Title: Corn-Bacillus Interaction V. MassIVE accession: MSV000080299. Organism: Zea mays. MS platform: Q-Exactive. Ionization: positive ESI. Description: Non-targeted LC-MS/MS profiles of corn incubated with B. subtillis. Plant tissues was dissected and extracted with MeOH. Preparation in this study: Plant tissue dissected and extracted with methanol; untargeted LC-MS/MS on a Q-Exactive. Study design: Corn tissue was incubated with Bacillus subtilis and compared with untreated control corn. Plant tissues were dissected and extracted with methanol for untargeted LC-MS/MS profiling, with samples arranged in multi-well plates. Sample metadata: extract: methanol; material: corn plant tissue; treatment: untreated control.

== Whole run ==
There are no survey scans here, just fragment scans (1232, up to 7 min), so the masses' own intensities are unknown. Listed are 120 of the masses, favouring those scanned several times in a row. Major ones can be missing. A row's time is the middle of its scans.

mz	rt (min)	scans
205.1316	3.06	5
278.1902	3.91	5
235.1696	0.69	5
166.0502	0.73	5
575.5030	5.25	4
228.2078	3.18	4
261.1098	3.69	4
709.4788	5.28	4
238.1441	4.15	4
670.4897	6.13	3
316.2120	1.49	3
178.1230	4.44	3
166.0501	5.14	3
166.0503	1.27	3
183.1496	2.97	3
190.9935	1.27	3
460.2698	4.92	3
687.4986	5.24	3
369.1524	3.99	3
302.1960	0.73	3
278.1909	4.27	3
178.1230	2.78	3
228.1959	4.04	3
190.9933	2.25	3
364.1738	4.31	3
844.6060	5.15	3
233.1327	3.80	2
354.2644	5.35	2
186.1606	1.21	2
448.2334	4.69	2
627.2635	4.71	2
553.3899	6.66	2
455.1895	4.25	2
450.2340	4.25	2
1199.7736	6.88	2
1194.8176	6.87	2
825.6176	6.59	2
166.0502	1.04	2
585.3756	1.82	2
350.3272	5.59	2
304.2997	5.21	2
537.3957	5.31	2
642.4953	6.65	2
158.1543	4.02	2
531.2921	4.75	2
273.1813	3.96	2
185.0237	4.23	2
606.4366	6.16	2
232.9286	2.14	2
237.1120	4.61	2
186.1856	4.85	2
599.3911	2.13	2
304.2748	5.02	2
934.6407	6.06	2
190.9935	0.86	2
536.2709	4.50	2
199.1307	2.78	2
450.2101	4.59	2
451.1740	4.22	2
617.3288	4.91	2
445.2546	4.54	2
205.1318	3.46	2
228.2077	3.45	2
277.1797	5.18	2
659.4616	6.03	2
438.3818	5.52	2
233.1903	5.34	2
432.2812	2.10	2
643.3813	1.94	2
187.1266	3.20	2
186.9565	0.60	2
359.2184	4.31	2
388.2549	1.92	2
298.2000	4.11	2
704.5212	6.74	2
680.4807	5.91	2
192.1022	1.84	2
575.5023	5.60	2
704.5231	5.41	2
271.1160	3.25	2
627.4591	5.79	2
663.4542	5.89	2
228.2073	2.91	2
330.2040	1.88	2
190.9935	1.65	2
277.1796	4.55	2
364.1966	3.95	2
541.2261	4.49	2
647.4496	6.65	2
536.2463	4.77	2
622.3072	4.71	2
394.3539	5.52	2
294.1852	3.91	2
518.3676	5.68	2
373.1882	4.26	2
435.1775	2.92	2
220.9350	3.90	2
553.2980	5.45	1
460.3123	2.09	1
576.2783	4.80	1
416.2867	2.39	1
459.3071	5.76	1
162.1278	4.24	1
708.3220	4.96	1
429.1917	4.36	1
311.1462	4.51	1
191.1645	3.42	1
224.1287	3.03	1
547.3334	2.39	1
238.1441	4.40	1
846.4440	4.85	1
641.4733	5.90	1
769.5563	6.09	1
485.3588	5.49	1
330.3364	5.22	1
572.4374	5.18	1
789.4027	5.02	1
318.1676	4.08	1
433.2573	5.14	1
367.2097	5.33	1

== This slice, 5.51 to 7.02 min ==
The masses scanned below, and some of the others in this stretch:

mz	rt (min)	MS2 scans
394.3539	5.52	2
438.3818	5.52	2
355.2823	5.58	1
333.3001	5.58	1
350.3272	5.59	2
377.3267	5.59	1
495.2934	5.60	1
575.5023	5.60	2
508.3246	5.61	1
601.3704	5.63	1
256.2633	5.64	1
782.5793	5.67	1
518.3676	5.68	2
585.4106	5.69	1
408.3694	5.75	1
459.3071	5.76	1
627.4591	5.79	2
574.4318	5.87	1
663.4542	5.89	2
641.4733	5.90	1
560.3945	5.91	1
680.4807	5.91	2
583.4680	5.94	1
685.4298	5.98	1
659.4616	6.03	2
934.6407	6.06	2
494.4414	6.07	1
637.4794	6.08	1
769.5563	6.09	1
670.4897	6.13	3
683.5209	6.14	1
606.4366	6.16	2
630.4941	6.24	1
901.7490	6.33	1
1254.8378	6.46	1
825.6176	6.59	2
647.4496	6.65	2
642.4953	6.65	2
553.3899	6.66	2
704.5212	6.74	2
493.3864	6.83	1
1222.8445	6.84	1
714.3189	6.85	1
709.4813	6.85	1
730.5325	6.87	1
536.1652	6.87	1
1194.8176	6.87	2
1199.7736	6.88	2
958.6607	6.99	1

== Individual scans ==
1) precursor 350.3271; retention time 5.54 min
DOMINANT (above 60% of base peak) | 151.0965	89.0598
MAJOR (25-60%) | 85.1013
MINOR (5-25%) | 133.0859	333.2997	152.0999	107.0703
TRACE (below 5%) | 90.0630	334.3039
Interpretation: Tentatively 2-[2-(2-tridecoxyethoxy)ethoxy]ethanol, CCCCCCCCCCCCCOCCOCCOCCO or a related isomer (C19H40O4, [M+NH4]+). Class: Organooxygen compounds.
Assigned peaks:
  333.2997 C19H41O4+ (NH3 lost)
  151.0965 C6H15O4+
  107.0703 C4H11O3+
  85.1013 C6H13+

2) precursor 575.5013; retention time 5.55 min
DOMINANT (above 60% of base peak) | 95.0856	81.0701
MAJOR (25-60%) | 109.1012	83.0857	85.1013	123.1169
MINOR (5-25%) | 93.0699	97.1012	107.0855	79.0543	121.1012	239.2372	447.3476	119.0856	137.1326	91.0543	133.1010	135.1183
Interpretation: Formula candidates: C37H67O4+ 0.28. Small ions: 137.1326 C10H17+, 133.1010 C10H13+, 123.1169 C9H15+, 121.1012 C9H13+, 119.0856 C9H11+, 109.1012 C8H13+, 107.0855 C8H11+, 97.1012 C7H13+, 95.0856 C7H11+, 93.0699 C7H9+, 91.0543 C7H7+, 85.1013 C6H13+, 83.0857 C6H11+, 81.0701 C6H9+, 79.0543 C6H7+.

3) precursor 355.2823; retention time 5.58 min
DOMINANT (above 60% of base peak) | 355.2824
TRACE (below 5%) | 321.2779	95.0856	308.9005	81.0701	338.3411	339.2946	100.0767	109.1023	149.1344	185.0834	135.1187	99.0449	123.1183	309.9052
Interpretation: Elutes with scan 1, and together they fit one molecule, C19H40O4, as [M+NH4]+ there and [M+Na]+ here. Without that clue: Ion formula probably C21H39O4+. A better scan would help confirm this.

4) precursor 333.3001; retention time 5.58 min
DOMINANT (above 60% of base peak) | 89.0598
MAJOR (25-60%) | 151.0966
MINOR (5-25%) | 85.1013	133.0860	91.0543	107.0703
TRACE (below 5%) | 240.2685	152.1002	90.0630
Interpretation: Comes out with scan 1, and the two masses fit one molecule, C19H40O4, as [M+NH4]+ there and [M+H]+ here. Tentatively 2-[2-(2-tridecoxyethoxy)ethoxy]ethanol, CCCCCCCCCCCCCOCCOCCOCCO or a related isomer (C19H40O4, [M+H]+). Class: Organooxygen compounds.
Assigned peaks:
  151.0966 C6H15O4+
  107.0703 C4H11O3+
  91.0543 C7H7+
  85.1013 C6H13+

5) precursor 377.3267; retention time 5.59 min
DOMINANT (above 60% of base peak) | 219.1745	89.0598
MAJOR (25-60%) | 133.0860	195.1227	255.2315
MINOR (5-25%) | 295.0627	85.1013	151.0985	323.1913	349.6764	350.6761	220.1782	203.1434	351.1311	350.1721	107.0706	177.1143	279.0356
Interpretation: Composition C21H45O5+; not identified further. A better scan would help confirm this. Some main peaks are unassigned, so the spectrum may be mixed.

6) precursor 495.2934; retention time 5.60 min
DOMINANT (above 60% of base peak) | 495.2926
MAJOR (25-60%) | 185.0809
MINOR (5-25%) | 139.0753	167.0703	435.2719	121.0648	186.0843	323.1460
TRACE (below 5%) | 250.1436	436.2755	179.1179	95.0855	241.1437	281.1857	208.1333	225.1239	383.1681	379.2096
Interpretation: Likely formula C25H44O8 ([M+Na]+, ion C25H44NaO8+).
Assigned peaks:
  495.2926 C25H44NaO8+ (precursor)
  435.2719 C23H40NaO6+ (C2H4O2 lost)
  383.1681 C17H28NaO8+
  379.2096 C19H32NaO6+
  323.1460 C15H24NaO6+
  241.1437 C13H21O4+
  185.0809 C9H13O4+
  167.0703 C9H11O3+
  139.0753 C8H11O2+
  121.0648 C8H9O+
  95.0855 C7H11+

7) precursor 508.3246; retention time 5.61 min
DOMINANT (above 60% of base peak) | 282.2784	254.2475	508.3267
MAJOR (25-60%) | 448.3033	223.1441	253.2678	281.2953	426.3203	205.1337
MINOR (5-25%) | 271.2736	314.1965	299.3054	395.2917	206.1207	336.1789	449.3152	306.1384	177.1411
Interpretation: Ion formula probably C26H47NNaO7+. Another ion of the same compound would help confirm this.
Assigned peaks:
  508.3267 C26H47NNaO7+ (precursor)
  449.3152 C26H43NO5+•
  448.3033 C24H43NNaO5+ (C2H4O2 lost)
  336.1789 C16H27NNaO5+
  314.1965 C16H28NO5+
  282.2784 C18H36NO+
  254.2475 C16H32NO+

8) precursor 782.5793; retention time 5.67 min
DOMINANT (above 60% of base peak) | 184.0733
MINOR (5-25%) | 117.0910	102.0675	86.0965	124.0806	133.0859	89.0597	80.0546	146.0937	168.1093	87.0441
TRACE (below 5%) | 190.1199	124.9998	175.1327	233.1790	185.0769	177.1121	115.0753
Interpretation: Small ions: 89.0597 C4H9O2+, 87.0441 C4H7O2+, 86.0965 C5H12N+.

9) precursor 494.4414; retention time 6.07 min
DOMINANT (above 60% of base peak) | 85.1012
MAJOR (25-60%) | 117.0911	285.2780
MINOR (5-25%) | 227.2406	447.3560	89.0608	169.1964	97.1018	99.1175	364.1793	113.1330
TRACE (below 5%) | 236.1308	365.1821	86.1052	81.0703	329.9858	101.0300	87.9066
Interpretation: Small ions: 113.1330 C8H17+, 99.1175 C7H15+, 97.1018 C7H13+, 85.1012 C6H13+.

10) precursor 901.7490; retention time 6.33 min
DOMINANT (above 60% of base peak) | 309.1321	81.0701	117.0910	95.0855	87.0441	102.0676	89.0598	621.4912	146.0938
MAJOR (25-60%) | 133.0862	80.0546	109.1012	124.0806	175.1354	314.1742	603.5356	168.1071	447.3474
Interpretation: Small ions: 133.0862 C6H13O3+, 109.1012 C8H13+, 95.0855 C7H11+, 89.0598 C4H9O2+, 87.0441 C4H7O2+, 81.0701 C6H9+. Often a marker: 133.0862 (polyethylene glycol unit), 89.0598 (polyethylene glycol unit); isomers are possible.

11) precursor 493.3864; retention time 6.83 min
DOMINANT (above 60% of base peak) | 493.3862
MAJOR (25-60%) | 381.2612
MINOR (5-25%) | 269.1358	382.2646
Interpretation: Likely formula C28H54O5 ([M+Na]+, ion C28H54NaO5+).
Assigned peaks:
  493.3862 C28H54NaO5+ (precursor)
  381.2612 C20H38NaO5+
  269.1358 C12H22NaO5+
Structure candidates for C28H54O5 [M+Na]+, most likely first:
  2-ethylhexyl 6-[6-(2-ethylhexoxy)-6-oxohexoxy]hexanoate, CCCCC(CC)COC(=O)CCCCCOCCCCCC(=O)OCC(CC)CCCC 0.21
  CCCCC(CC)COC(=O)CC(OCC(CC)CCCC)C(=O)OCC(CC)CCCC (in silico) 0.03
  none of these 0.76

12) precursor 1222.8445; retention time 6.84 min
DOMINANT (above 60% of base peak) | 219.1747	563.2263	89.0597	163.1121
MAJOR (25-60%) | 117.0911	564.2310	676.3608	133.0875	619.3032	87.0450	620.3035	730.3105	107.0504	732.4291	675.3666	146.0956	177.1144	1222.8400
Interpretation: Small ions: 163.1121 C11H15O+, 89.0597 C4H9O2+, 87.0450 C4H7O2+. Often a marker: 89.0597 (polyethylene glycol unit); isomers are possible.

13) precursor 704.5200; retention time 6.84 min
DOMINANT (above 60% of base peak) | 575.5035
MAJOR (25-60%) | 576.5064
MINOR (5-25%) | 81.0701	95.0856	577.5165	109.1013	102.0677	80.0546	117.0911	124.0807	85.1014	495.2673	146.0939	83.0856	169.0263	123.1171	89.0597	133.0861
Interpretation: Ion formula probably C38H75NO8P+. Class: Glycerophospholipids.
Assigned peaks:
  577.5165 C37H69O4+
  575.5035 C37H67O4+
  169.0263 C4H10O5P+
  123.1171 C9H15+
  117.0911 C6H13O2+
  109.1013 C8H13+
  95.0856 C7H11+
  85.1014 C6H13+
  83.0856 C6H11+
  81.0701 C6H9+

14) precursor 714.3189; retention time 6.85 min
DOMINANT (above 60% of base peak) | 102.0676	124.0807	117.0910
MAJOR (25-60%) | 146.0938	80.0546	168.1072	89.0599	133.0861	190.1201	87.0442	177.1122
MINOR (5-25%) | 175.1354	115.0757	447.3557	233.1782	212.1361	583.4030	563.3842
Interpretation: Small ions: 115.0757 C6H11O2+, 89.0599 C4H9O2+, 87.0442 C4H7O2+. Often a marker: 89.0599 (polyethylene glycol unit); isomers are possible.

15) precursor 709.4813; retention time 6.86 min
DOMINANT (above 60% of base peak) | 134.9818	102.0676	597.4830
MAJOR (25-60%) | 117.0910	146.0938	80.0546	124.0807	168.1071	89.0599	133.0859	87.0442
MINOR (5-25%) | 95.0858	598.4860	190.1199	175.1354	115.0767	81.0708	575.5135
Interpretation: Likely formula C38H71O8P ([M+Na]+, ion C38H71NaO8P+). Class: Glycerophospholipids. A better scan would help confirm this.
Assigned peaks:
  134.9818 CH5NaO4P+
  117.0910 C6H13O2+
  95.0858 C7H11+
  87.0442 C4H7O2+
  81.0708 C6H9+
Structure candidates for C38H71O8P [M+Na]+, most likely first:
  CCCCCC=CCC=CCCCCCCCC(=O)OC(COC(=O)CCCCCCCCCCCCCCC)COP(=O)(O)OC 0.15
  CCCCCCC=CCC=CCCCCCCCC(=O)OC(COC(=O)CCCCCCCCCCCCCC)COP(=O)(O)OC 0.03
  CCCCC=CCC=CCCCCCCCC(=O)OC(COC(=O)CCCCCCCCCCCCCCCC)COP(=O)(O)OC 0.03
  none of these 0.79

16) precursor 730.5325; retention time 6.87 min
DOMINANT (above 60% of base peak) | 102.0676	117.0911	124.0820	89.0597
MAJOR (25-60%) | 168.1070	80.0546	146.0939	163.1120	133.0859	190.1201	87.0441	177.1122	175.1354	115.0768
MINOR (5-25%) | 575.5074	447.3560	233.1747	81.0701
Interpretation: Ion formula probably C36H76NO13+. The call may need more than this one scan.
Assigned peaks:
  233.1747 C12H25O4+
  177.1122 C8H17O4+
  175.1354 C12H17N+•
  163.1120 C11H15O+
  133.0859 C6H13O3+
  117.0911 C6H13O2+
  89.0597 C4H9O2+
  87.0441 C4H7O2+
  81.0701 C6H9+

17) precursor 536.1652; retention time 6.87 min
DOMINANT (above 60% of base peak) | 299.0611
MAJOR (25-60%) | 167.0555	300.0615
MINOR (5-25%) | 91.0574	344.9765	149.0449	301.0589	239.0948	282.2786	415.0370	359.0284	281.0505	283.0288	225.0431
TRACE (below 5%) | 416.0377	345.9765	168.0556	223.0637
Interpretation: Likely siloxane background ion.

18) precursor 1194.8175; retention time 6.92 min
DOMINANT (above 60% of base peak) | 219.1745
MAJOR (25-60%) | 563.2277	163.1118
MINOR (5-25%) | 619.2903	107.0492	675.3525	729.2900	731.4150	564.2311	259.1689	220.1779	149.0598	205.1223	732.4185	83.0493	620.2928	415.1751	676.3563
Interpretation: Likely Antioxidant 1010, CC(C)(C)c1cc(CCC(=O)OCC(COC(=O)CCc2cc(C(C)(C)C)c(O)c(C(C)(C)C)c2)(COC(=O)CCc2cc(C(C)(C)C)c(O)c(C(C)(C)C)c2)COC(=O)CCc2cc(C(C)(C)C)c(O)c(C(C)(C)C)c2)cc(C(C)(C)C)c1O (C73H108O12, [M+NH4]+).
Assigned peaks:
  731.4150 C44H59O9+
  729.2900 C41H45O12+
  675.3525 C40H51O9+
  415.1751 C23H27O7+
  259.1689 C17H23O2+
  219.1745 C15H23O+ (piece *Cc1cc(C(C)(C)C)c(O)c(C(C)(C)C)c1)
  205.1223 C13H17O2+
  163.1118 C11H15O+
  149.0598 C9H9O2+
  107.0492 C7H7O+ hydroxybenzyl
  83.0493 C5H7O+
Structure candidates for C73H108O12 [M+NH4]+, most likely first:
  Antioxidant 1010, CC(C)(C)c1cc(CCC(=O)OCC(COC(=O)CCc2cc(C(C)(C)C)c(O)c(C(C)(C)C)c2)(COC(=O)CCc2cc(C(C)(C)C)c(O)c(C(C)(C)C)c2)COC(=O)CCc2cc(C(C)(C)C)c(O)c(C(C)(C)C)c2)cc(C(C)(C)C)c1O 0.83
  none of these 0.17

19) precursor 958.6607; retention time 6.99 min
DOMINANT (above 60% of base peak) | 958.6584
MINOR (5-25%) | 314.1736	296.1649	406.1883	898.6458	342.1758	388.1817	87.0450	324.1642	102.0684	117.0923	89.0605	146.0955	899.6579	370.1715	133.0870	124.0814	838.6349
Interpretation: Small ions: 133.0870 C6H13O3+, 89.0605 C4H9O2+, 87.0450 C4H7O2+. Often a marker: 133.0870 (polyethylene glycol unit), 89.0605 (polyethylene glycol unit); isomers are possible.

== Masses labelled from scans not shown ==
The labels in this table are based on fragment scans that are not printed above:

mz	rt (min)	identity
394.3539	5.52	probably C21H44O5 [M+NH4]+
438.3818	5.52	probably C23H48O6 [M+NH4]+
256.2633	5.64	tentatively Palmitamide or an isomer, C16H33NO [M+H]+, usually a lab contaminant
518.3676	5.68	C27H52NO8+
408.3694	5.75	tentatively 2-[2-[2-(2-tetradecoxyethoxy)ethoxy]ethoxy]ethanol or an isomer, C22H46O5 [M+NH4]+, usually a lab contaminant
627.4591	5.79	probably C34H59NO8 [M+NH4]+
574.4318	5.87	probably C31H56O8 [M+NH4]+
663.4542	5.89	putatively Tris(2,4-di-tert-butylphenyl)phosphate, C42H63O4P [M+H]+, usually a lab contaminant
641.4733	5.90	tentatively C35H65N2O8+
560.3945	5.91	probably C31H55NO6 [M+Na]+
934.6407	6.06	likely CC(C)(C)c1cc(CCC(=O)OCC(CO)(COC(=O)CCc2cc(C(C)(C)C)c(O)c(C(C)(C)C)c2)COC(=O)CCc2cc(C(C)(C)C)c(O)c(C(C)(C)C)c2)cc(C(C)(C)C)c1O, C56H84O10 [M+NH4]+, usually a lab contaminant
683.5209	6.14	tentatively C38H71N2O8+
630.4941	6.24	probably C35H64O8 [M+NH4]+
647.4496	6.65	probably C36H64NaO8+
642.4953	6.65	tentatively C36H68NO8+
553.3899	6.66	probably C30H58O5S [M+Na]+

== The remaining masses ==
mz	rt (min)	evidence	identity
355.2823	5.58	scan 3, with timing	tentatively C21H39O4+, though it may just be [M+Na]+ of the molecule that gives 333.3001 (tentatively 2-[2-(2-tridecoxyethoxy)ethoxy]ethanol or an isomer), usually a lab contaminant
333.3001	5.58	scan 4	tentatively 2-[2-(2-tridecoxyethoxy)ethoxy]ethanol or an isomer, C19H40O4 [M+H]+, usually a lab contaminant
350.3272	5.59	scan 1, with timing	probably [M+NH4]+ of the molecule that gives 333.3001 (tentatively 2-[2-(2-tridecoxyethoxy)ethoxy]ethanol or an isomer), usually a lab contaminant
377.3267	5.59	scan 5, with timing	probably [M+H]+ of the molecule that gives 394.3539 (C21H44O5)
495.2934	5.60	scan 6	probably C25H44O8 [M+Na]+
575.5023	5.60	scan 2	unlabelled
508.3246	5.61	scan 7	tentatively C26H47NNaO7+
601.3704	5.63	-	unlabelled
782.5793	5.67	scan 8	unlabelled
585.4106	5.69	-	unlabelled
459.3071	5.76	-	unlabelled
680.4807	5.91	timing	probably [M+NH4]+ of the molecule that gives 663.4542 (putatively Tris(2,4-di-tert-butylphenyl)phosphate), usually a lab contaminant
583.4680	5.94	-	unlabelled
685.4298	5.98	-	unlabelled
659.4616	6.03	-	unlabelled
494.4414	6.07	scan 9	unlabelled
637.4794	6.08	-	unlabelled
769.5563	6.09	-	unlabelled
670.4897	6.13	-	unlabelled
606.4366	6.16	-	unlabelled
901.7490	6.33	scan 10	unlabelled
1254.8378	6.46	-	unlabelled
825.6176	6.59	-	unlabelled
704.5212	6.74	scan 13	tentatively C38H75NO8P+
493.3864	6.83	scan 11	probably C28H54O5 [M+Na]+
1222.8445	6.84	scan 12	unlabelled
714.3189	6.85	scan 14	unlabelled
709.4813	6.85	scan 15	probably C38H71O8P [M+Na]+
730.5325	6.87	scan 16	tentatively C36H76NO13+
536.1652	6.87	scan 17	probably a siloxane background ion
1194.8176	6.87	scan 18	likely Antioxidant 1010, C73H108O12 [M+NH4]+, usually a lab contaminant
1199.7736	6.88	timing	probably [M+Na]+ of the molecule that gives 1194.8176 (likely Antioxidant 1010), usually a lab contaminant
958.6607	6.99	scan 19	unlabelled

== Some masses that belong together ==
- At 5.52 min, 2 masses probably come from one molecule, C21H44O5: 394.3539 [M+NH4]+ and 377.3267 [M+H]+.
- At 5.58 min, 2 masses probably come from one molecule, tentatively 2-[2-(2-tridecoxyethoxy)ethoxy]ethanol or an isomer (C19H40O4), usually a lab contaminant: 333.3001 [M+H]+ and 350.3272 [M+NH4]+.
- At 5.89 min, 2 masses probably come from one molecule, putatively Tris(2,4-di-tert-butylphenyl)phosphate (C42H63O4P), usually a lab contaminant: 663.4542 [M+H]+ and 680.4807 [M+NH4]+.
- At 6.87 min, 2 masses probably come from one molecule, likely Antioxidant 1010 (C73H108O12), usually a lab contaminant: 1194.8176 [M+NH4]+ and 1199.7736 [M+Na]+.